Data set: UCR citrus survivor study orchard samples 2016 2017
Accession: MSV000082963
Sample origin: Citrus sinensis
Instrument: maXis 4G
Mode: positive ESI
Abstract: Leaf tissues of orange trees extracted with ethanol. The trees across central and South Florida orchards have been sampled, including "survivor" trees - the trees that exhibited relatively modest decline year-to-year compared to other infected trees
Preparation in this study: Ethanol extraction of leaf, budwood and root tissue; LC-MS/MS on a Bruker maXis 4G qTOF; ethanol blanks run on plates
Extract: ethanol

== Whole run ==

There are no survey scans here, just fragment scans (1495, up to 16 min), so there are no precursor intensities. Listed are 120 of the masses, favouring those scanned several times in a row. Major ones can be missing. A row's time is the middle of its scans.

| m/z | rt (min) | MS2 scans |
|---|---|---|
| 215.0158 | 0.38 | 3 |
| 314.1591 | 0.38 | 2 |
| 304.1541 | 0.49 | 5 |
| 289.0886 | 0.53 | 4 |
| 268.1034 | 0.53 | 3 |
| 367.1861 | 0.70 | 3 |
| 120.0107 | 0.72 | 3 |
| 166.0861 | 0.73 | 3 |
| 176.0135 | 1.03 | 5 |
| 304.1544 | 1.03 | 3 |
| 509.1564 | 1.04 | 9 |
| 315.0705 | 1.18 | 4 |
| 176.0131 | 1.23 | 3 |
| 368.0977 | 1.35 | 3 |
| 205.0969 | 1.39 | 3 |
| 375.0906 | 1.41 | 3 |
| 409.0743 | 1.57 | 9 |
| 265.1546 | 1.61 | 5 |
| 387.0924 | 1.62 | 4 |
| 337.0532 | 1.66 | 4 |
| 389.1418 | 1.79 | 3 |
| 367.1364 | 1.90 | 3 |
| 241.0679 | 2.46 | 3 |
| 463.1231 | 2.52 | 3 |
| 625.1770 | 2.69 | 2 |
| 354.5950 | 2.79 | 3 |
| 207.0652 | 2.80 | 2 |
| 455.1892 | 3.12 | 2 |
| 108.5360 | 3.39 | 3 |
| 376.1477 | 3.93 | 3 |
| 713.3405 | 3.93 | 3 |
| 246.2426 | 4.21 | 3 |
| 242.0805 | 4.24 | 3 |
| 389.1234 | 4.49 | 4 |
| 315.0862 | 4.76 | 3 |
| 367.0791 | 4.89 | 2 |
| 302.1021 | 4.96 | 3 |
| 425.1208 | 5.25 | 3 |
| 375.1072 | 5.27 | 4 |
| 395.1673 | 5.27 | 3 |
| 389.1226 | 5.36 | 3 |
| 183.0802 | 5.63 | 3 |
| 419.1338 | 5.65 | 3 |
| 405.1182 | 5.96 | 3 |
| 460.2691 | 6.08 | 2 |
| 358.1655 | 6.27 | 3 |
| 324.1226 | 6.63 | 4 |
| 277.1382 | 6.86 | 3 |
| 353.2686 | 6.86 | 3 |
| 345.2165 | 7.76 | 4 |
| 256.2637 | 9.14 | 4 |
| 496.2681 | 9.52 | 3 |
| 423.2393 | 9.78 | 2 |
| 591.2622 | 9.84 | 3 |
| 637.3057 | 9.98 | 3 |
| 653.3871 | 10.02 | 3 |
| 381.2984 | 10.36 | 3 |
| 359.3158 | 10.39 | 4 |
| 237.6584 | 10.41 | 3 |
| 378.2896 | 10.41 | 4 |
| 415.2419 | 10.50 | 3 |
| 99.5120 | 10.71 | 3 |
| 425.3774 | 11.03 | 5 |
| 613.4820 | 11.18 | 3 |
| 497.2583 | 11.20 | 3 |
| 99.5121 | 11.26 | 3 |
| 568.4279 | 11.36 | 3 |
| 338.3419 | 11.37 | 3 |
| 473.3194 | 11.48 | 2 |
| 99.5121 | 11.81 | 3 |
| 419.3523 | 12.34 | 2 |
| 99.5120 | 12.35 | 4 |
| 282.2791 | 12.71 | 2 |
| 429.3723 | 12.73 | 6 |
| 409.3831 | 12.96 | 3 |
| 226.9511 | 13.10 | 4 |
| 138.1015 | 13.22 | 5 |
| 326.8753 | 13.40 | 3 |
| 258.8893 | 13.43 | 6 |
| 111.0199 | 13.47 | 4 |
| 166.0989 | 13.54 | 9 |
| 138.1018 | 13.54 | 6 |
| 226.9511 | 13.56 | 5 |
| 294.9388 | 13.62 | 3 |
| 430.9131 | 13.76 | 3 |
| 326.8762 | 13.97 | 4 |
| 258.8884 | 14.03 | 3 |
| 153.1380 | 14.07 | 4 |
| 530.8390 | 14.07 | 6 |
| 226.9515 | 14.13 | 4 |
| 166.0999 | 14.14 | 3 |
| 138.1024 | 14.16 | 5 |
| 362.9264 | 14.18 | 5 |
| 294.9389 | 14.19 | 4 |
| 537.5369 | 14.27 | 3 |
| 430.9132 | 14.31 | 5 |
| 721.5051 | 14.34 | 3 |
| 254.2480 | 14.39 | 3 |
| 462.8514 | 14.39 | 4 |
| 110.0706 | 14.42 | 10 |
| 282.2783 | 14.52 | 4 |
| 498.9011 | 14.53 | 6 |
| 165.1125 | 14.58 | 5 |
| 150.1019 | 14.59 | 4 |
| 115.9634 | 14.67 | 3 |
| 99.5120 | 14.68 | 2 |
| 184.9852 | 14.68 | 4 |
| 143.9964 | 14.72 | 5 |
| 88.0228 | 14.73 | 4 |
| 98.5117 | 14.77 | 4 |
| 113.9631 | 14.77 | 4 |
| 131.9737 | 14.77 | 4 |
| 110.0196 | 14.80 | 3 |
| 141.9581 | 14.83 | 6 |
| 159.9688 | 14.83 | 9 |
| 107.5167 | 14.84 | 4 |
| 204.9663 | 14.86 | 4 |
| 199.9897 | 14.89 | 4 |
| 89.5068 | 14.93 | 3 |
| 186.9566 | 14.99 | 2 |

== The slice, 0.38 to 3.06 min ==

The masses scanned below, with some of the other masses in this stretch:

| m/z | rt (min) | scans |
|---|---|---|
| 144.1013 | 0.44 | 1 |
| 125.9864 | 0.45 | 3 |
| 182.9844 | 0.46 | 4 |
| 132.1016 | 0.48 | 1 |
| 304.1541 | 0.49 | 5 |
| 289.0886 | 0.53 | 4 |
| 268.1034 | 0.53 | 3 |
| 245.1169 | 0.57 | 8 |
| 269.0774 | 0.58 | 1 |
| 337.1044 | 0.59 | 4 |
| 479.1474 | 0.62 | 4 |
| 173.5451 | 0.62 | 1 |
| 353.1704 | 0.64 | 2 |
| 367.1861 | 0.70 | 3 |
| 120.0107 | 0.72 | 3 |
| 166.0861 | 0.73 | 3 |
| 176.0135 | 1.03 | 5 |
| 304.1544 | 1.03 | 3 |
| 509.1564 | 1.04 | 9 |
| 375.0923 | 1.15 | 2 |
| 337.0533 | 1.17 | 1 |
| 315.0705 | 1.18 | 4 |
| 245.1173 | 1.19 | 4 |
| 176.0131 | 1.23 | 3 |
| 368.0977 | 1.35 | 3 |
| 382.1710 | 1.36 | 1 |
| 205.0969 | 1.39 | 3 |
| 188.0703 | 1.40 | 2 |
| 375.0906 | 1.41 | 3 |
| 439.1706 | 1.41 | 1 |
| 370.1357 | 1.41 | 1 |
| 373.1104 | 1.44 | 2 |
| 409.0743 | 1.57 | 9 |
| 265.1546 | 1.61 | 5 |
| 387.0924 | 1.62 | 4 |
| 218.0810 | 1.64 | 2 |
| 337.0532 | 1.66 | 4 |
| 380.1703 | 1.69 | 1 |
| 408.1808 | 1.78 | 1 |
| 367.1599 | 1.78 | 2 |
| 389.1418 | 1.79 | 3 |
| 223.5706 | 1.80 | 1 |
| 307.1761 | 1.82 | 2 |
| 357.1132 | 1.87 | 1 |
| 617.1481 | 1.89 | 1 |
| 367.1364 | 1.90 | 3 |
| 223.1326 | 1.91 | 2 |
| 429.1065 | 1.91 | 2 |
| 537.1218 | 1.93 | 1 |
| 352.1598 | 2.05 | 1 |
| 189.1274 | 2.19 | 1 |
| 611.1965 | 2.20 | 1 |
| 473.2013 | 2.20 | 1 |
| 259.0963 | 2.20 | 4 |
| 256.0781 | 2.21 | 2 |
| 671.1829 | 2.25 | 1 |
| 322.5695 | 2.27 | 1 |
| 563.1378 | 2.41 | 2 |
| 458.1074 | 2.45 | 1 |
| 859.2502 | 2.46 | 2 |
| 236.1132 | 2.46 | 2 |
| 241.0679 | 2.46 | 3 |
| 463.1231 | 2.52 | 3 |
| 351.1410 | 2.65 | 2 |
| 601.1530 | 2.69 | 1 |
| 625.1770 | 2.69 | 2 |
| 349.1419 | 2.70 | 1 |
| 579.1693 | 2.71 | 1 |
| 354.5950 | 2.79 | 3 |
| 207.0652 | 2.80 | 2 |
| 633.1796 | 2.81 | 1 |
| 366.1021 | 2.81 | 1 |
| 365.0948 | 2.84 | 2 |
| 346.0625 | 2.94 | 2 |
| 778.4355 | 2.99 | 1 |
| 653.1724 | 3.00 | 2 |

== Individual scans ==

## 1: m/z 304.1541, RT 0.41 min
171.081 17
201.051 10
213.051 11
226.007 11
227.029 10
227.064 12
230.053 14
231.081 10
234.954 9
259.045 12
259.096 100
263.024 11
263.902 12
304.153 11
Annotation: Ion formula probably C17H22NO4+.
Peak formulas, by exact mass:
- 304.153: precursor
- 259.096: C15H15O4+ loss of C2H7N
- 171.081: C12H11O+

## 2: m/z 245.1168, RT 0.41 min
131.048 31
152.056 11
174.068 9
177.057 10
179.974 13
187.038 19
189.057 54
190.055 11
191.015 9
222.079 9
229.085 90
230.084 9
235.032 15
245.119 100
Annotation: C15H17O3+; most likely C15H16O3 as [M+H]+. No structure assigned.
Peak formulas, by exact mass:
- 245.119: precursor
- 229.085: C14H13O3+ loss of CH4
- 187.038: C11H7O3+ loss of C4H10
- 131.048: C9H7O+
Structure candidates for C15H16O3 [M+H]+, most likely first:
- Osthole, COc1ccc2ccc(=O)oc2c1CC=C(C)C, p=0.28
- 3-ethyl-7-hydroxy-2-methyl-8-prop-2-enylchromen-4-one, C=CCc1c(O)ccc2c(=O)c(CC)c(C)oc12, p=0.10
- not listed, p=0.62

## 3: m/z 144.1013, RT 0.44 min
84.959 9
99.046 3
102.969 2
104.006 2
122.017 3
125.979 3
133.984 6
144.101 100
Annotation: Composition C7H14NO2+; not identified further. This scan alone may not settle the call.

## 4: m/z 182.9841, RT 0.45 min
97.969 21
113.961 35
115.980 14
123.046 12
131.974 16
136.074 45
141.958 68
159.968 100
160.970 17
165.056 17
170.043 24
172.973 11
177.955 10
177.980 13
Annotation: Likely inorganic or metal-containing ion.

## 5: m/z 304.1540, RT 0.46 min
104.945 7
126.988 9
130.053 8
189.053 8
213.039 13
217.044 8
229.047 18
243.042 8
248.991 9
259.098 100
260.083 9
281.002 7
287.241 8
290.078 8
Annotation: Ion formula probably C17H22NO4+.
Peak formulas, by exact mass:
- 259.098: C15H15O4+ loss of C2H7N
- 189.053: C11H9O3+

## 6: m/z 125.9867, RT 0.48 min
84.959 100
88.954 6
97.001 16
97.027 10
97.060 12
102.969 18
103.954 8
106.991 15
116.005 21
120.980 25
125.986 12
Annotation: Likely inorganic or metal-containing ion.

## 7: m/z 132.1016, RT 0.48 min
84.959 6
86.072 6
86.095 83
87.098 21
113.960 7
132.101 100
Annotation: Composition C6H14NO2+; not identified further. This scan alone may not settle the call.

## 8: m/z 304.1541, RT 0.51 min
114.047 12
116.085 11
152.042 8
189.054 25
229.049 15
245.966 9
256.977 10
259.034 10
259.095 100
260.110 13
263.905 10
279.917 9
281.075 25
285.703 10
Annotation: Composition C17H22NO4+; not identified further.
Peak formulas, by exact mass:
- 259.095: C15H15O4+ loss of C2H7N
- 189.054: C11H9O3+

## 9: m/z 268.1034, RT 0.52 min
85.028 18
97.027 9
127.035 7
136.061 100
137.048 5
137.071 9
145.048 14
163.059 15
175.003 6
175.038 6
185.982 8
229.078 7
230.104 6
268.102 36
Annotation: Ion formula probably C10H14N5O4+.
Peak formulas, by exact mass:
- 268.102: precursor
- 137.071: C7H9N2O+
- 136.061: C5H6N5+
- 85.028: C4H5O2+
Structure candidates for C10H13N5O4 [M+H]+, most likely first:
- Adenosine, Nc1ncnc2c1ncn2C1OC(CO)C(O)C1O, p=0.10
- 2-(hydroxymethyl)-5-(2-imino-1H-purin-9-yl)oxolane-3,4-diol, N=c1nc2c(c[nH]1)ncn2C1OC(CO)C(O)C1O, p=0.04
- not listed, p=0.86

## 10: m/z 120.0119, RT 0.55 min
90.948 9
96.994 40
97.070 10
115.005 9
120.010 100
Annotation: Composition C3H6NO2S+; not identified further. This scan alone may not settle the call.

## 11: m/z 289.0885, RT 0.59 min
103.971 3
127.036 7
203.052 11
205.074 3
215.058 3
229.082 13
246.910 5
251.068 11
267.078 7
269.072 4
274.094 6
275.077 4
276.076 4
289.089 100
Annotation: Composition C10H18NaO8+; not identified further. This scan alone may not settle the call.

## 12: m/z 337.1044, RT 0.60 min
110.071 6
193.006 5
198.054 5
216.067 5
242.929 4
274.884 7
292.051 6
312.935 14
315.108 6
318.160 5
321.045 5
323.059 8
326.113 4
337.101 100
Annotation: Ion formula probably C18H18NaO5+. This ion alone may not settle the call.

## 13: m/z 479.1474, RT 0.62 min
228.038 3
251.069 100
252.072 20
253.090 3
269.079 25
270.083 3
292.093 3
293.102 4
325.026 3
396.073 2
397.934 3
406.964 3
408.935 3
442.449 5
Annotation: Composition C28H24NaO6+; not identified further. This scan alone may not settle the call.

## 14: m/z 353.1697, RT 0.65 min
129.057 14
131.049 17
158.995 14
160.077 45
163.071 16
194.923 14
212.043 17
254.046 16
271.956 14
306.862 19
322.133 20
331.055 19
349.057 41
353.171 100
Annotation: Composition C17H25N2O6+; not identified further. This scan alone may not settle the call. Some main peaks are unassigned, so the spectrum may be mixed.

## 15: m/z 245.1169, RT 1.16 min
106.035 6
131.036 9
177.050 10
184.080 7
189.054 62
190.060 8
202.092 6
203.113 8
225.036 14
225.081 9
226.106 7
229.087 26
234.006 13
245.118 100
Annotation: Composition C15H17O3+; not identified further.
Peak formulas, by exact mass:
- 245.118: precursor
- 229.087: C14H13O3+ loss of CH4
- 189.054: C11H9O3+ loss of C4H8

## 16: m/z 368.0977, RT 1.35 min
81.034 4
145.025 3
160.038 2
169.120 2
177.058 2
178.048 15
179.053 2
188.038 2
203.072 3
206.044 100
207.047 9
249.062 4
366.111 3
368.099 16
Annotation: C16H18NO9+; most likely C16H17NO9 as [M+H]+. No structure assigned.
Peak formulas, by exact mass:
- 368.099: precursor
- 206.044: C10H8NO4+
- 81.034: C5H5O+
Structure candidates for C16H17NO9 [M+H]+, most likely first:
- Xanthurenate-8-O-glucoside, O=C(O)c1cc(O)c2cccc(OC3OC(CO)C(O)C(O)C3O)c2n1, p=0.14
- not listed, p=0.86

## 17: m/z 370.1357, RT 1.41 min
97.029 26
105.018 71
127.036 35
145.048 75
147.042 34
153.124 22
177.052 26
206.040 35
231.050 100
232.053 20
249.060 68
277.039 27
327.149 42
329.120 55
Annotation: Composition C13H24NO11+; not identified further. This scan alone may not settle the call. Some main peaks are unassigned, so the spectrum may be mixed.

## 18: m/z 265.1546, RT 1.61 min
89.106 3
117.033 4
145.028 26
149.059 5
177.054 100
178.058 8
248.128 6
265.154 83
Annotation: [M+H]+ of Feruloylputrescine (C14H20N2O3); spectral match. COc1cc(C=CC(=O)NCCCCN)ccc1O.
Peak formulas, by exact mass:
- 265.154: precursor
- 248.128: C14H18NO3+ loss of NH3
- 177.054: C10H9O3+ feruloyl acylium
- 149.059: C9H9O2+ from *C=Cc1ccc(O)c(OC)c1
- 145.028: C9H5O2+
- 117.033: C8H5O+
- 89.106: C4H13N2+ from *NCCCCN

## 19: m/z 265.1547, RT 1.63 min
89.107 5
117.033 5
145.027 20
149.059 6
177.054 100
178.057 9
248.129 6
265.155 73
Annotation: [M+H]+, C14H20N2O3, COc1cc(C=CC(=O)NCCCCN)ccc1O, Feruloylputrescine [level 2]. Belongs to Phenylpropanoids and polyketides / Cinnamic acids and derivatives.
Peak formulas, by exact mass:
- 265.155: precursor
- 248.129: C14H18NO3+ loss of NH3
- 177.054: C10H9O3+ feruloyl acylium
- 149.059: C9H9O2+ from *C=Cc1ccc(O)c(OC)c1
- 145.027: C9H5O2+
- 117.033: C8H5O+
- 89.107: C4H13N2+ from *NCCCCN

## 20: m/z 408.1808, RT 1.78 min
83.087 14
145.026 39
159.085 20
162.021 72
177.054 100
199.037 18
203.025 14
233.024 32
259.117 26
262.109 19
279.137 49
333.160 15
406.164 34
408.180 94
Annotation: [M+H]+ of C16H29N3O7S; a weak lead is CCCC(CCO)SCC(NC(=O)CCC(N)C(=O)O)C(=O)NCC(=O)O or something close to it. Likely class: Carboxylic acids and derivatives.
Peak formulas, by exact mass:
- 408.180: precursor
- 279.137: C11H23N2O4S+
- 259.117: C12H19O6+
- 233.024: C7H9N2O5S+
- 177.054: C10H9O3+
- 162.021: C5H8NO3S+
Structure candidates for C16H29N3O7S [M+H]+, most likely first:
- CCCC(CCO)SCC(NC(=O)CCC(N)C(=O)O)C(=O)NCC(=O)O, p=0.22
- not listed, p=0.78

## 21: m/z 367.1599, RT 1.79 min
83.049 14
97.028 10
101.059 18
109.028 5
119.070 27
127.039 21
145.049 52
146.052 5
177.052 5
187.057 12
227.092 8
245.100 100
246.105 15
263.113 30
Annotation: C15H27O10+; most likely C15H26O10 as [M+H]+. No structure assigned. Likely class: Saccharolipids.
Peak formulas, by exact mass:
- 263.113: C11H19O7+
- 245.100: C11H17O6+
- 145.049: C6H9O4+
- 127.039: C6H7O3+
- 119.070: C5H11O3+
- 109.028: C6H5O2+
- 101.059: C5H9O2+
- 97.028: C5H5O2+
- 83.049: C5H7O+

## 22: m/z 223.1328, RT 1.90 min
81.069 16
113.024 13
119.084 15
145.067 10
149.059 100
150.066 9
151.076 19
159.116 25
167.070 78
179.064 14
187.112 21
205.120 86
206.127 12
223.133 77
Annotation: Composition C13H19O3+; not identified further.
Peak formulas, by exact mass:
- 223.133: precursor
- 205.120: C13H17O2+ loss of H2O
- 187.112: C13H15O+ loss of 2 H2O
- 167.070: C9H11O3+ loss of C4H8
- 159.116: C12H15+ loss of CH2O2 + H2O
- 151.076: C9H11O2+ loss of C4H8O
- 149.059: C9H9O2+ loss of C4H10O
- 119.084: C9H11+
- 113.024: C5H5O3+
- 81.069: C6H9+

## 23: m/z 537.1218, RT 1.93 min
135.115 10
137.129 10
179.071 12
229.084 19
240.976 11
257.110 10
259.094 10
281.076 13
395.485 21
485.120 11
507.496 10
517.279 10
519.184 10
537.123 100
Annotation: Composition C22H26NaO14+; not identified further. This ion alone may not settle the call.

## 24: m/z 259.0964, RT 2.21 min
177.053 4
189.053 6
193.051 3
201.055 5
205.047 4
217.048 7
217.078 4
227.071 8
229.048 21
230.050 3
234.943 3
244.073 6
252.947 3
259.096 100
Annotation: C15H15O4+; most likely C15H14O4 as [M+H]+. No structure assigned.
Peak formulas, by exact mass:
- 259.096: precursor
- 229.048: C13H9O4+ loss of C2H6
- 227.071: C14H11O3+ loss of CH4O
- 217.048: C12H9O4+ loss of C3H6
- 201.055: C12H9O3+ loss of C3H6O
- 193.051: C10H9O4+ loss of C5H6
- 189.053: C11H9O3+ loss of C4H6O
- 177.053: C10H9O3+ loss of C5H6O
Structure candidates for C15H14O4 [M+H]+, most likely first:
- Xanthoxyletin, COc1c2c(cc3oc(=O)ccc13)OC(C)(C)C=C2, p=0.24
- 5-Methoxyseselin, COc1cc2c(c3oc(=O)ccc13)C=CC(C)(C)O2, p=0.07
- not listed, p=0.69

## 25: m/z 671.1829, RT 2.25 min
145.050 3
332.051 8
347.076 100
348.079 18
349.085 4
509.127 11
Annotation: C29H35O18+; most likely C29H34O18 as [M+H]+. No structure assigned. Likely class: Flavonoids.
Peak formulas, by exact mass:
- 509.127: C23H25O13+
- 347.076: C17H15O8+
Structure candidates for C29H34O18 [M+H]+, most likely first:
- COc1cc(-c2oc3cc(O)c(OC)c(O)c3c(=O)c2OC2OC(COC3OC(CO)C(O)C(O)C3O)C(O)C(O)C2O)ccc1O, p=0.08
- Limocitrin 3-O-sophoroside, COc1cc(-c2oc3c(OC)c(O)cc(O)c3c(=O)c2OC2OC(CO)C(O)C(O)C2OC2OC(CO)C(O)C(O)C2O)ccc1O, p=0.03
- COc1cc(-c2oc3c(OC)c(O)cc(O)c3c(=O)c2OC2OC(COC3OC(CO)C(O)C(O)C3O)C(O)C(O)C2O)ccc1O (in silico), p=0.03
- not listed, p=0.86

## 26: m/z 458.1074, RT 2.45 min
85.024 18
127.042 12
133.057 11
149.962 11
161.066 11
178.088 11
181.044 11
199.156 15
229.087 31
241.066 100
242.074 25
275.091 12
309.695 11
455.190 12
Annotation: No annotation.

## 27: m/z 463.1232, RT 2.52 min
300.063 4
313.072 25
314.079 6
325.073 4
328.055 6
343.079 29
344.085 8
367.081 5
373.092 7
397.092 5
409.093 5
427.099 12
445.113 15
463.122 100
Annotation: Composition C22H23O11+; not identified further. Likely class: Flavonoids.
Peak formulas, by exact mass:
- 463.122: precursor
- 445.113: C22H21O10+ loss of H2O
- 427.099: C22H19O9+ loss of 2 H2O
- 409.093: C22H17O8+ loss of 3 H2O
- 397.092: C21H17O8+
- 373.092: C19H17O8+ loss of C3H6O3
- 367.081: C20H15O7+
- 343.079: C18H15O7+
- 325.073: C18H13O6+
- 313.072: C17H13O6+

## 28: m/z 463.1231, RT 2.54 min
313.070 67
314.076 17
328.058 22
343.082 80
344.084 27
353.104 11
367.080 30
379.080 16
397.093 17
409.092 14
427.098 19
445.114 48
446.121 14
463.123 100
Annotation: Composition C22H23O11+; not identified further. Likely class: Flavonoids.
Peak formulas, by exact mass:
- 463.123: precursor
- 445.114: C22H21O10+ loss of H2O
- 427.098: C22H19O9+ loss of 2 H2O
- 409.092: C22H17O8+ loss of 3 H2O
- 397.093: C21H17O8+
- 379.080: C21H15O7+
- 367.080: C20H15O7+
- 353.104: C20H17O6+
- 343.082: C18H15O7+
- 313.070: C17H13O6+

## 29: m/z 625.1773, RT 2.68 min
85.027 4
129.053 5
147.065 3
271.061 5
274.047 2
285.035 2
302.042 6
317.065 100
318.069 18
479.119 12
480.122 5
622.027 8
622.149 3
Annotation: C28H32O16, seen as [M+H]+. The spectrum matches isorhamnetin-3-O-rutinoside, COc1cc(-c2oc3cc(O)cc(O)c3c(=O)c2OC2OC(COC3OC(C)C(O)C(O)C3O)C(O)C(O)C2O)ccc1O (MSI level 2). Ambiguous: Isorhamnetin 3-O-neohesperidoside (COc1cc(-c2oc3cc(O)cc(O)c3c(=O)c2OC2OC(CO)C(O)C(O)C2OC2OC(C)C(O)C(O)C2O)ccc1O) fits too.
Peak formulas, by exact mass:
- 479.119: C22H23O12+
- 317.065: C16H13O7+
- 147.065: C6H11O4+

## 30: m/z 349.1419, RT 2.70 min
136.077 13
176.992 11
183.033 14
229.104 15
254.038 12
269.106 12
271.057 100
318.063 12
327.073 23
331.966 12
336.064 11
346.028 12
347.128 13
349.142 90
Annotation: Ion formula probably C20H22NaO4+. This ion alone may not settle the call. Some main peaks are unassigned, so the spectrum may be mixed.

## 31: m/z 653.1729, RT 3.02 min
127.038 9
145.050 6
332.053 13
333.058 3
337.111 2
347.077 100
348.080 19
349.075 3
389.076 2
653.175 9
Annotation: Composition C29H33O17+; not identified further.
Peak formulas, by exact mass:
- 653.175: precursor
- 347.077: C17H15O8+
- 145.050: C6H9O4+
- 127.038: C6H7O3+

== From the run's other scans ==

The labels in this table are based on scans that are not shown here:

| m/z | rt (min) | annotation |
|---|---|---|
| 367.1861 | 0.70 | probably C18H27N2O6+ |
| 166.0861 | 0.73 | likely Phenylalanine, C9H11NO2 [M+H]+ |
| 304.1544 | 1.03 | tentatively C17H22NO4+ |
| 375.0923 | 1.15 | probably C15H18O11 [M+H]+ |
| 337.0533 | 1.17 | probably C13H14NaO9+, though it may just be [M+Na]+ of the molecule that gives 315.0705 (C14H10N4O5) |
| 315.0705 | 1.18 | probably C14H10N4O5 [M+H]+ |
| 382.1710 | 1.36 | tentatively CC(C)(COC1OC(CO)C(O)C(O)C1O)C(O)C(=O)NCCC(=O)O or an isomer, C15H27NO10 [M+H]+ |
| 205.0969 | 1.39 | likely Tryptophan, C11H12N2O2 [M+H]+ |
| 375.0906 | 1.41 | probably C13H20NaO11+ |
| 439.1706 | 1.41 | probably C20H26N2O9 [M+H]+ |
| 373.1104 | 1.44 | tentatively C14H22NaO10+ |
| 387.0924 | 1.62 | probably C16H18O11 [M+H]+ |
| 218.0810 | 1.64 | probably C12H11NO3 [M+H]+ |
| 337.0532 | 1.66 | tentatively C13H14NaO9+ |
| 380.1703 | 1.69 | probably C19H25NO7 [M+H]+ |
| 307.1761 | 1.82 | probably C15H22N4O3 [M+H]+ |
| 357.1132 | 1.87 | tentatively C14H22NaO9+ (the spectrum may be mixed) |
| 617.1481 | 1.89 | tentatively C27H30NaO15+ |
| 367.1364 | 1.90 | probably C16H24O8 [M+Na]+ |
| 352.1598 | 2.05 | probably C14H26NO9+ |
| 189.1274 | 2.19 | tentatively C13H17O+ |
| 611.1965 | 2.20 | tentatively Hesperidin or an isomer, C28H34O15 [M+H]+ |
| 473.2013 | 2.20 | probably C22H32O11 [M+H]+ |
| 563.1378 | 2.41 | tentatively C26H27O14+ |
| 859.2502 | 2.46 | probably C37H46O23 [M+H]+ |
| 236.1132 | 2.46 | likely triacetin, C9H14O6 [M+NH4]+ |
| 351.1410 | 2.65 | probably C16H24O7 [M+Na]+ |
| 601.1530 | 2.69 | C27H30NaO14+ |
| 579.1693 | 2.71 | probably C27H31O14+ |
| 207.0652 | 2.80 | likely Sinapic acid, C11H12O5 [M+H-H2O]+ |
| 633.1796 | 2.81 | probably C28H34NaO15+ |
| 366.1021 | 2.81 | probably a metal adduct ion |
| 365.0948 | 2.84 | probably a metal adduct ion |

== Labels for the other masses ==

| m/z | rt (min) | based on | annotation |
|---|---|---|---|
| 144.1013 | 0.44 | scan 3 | probably C7H14NO2+ |
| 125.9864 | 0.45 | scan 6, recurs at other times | probably an inorganic or metal-containing ion (perhaps background, or a peak's tail) |
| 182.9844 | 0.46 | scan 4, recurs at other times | probably an inorganic or metal-containing ion (perhaps background, or a peak's tail) |
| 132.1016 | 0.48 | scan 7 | probably C6H14NO2+ |
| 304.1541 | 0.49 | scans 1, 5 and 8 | tentatively C17H22NO4+ |
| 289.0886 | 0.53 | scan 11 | probably C10H18NaO8+ |
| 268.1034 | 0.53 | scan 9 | tentatively C10H14N5O4+ |
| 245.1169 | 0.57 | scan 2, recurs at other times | probably C15H16O3 [M+H]+ (perhaps background, or a peak's tail) |
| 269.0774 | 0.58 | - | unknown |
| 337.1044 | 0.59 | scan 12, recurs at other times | tentatively C18H18NaO5+ (perhaps background, or a peak's tail) |
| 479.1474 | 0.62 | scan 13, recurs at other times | probably C28H24NaO6+ (perhaps background, or a peak's tail) |
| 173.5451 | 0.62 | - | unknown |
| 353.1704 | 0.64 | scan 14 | probably C17H25N2O6+ (the spectrum may be mixed) |
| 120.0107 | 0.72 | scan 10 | probably C3H6NO2S+ |
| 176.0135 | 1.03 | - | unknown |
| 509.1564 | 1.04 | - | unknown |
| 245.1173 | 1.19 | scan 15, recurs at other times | C15H17O3+ (perhaps background, or a peak's tail) |
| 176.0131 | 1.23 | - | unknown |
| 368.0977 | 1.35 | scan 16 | probably C16H17NO9 [M+H]+ |
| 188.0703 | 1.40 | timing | probably [M+H-NH3]+ of the molecule that gives 205.0969 (likely Tryptophan) |
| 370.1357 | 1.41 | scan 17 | probably C13H24NO11+ (the spectrum may be mixed) |
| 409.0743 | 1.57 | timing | probably [M+Na]+ of the molecule that gives 387.0924 (C16H18O11) |
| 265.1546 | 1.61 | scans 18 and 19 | putatively Feruloylputrescine, C14H20N2O3 [M+H]+ |
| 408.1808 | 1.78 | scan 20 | tentatively CCCC(CCO)SCC(NC(=O)CCC(N)C(=O)O)C(=O)NCC(=O)O or an isomer, C16H29N3O7S [M+H]+ |
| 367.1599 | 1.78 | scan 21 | probably C15H26O10 [M+H]+ |
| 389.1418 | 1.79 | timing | probably [M+Na]+ of the molecule that gives 367.1599 (C15H26O10) |
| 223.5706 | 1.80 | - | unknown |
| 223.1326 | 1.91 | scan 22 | C13H19O3+ |
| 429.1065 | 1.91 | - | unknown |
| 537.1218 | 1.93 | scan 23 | probably C22H26NaO14+ |
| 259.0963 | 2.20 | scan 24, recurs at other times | probably C15H14O4 [M+H]+ (perhaps background, or a peak's tail) |
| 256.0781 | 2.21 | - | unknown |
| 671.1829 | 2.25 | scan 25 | probably C29H34O18 [M+H]+ |
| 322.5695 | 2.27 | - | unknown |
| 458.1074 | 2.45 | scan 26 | unknown |
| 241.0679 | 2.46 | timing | probably [M+Na]+ of the molecule that gives 236.1132 (likely triacetin) |
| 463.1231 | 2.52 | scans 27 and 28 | C22H23O11+ |
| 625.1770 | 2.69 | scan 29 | putatively isorhamnetin-3-O-rutinoside or an isomer, C28H32O16 [M+H]+ |
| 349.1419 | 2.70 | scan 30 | tentatively C20H22NaO4+ (the spectrum may be mixed) |
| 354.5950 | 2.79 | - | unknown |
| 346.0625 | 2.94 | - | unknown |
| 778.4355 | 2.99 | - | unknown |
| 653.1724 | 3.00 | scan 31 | C29H33O17+ |

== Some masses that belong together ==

- At 1.39 min, 2 masses probably come from one molecule, likely Tryptophan (C11H12N2O2): 205.0969 [M+H]+ and 188.0703 [M+H-NH3]+.
- At 1.62 min, 2 masses probably come from one molecule, C16H18O11: 387.0924 [M+H]+ and 409.0743 [M+Na]+.
- At 1.78 min, 2 masses probably come from one molecule, C15H26O10: 367.1599 [M+H]+ and 389.1418 [M+Na]+.
- At 2.46 min, 2 masses probably come from one molecule, likely triacetin (C9H14O6): 236.1132 [M+NH4]+ and 241.0679 [M+Na]+.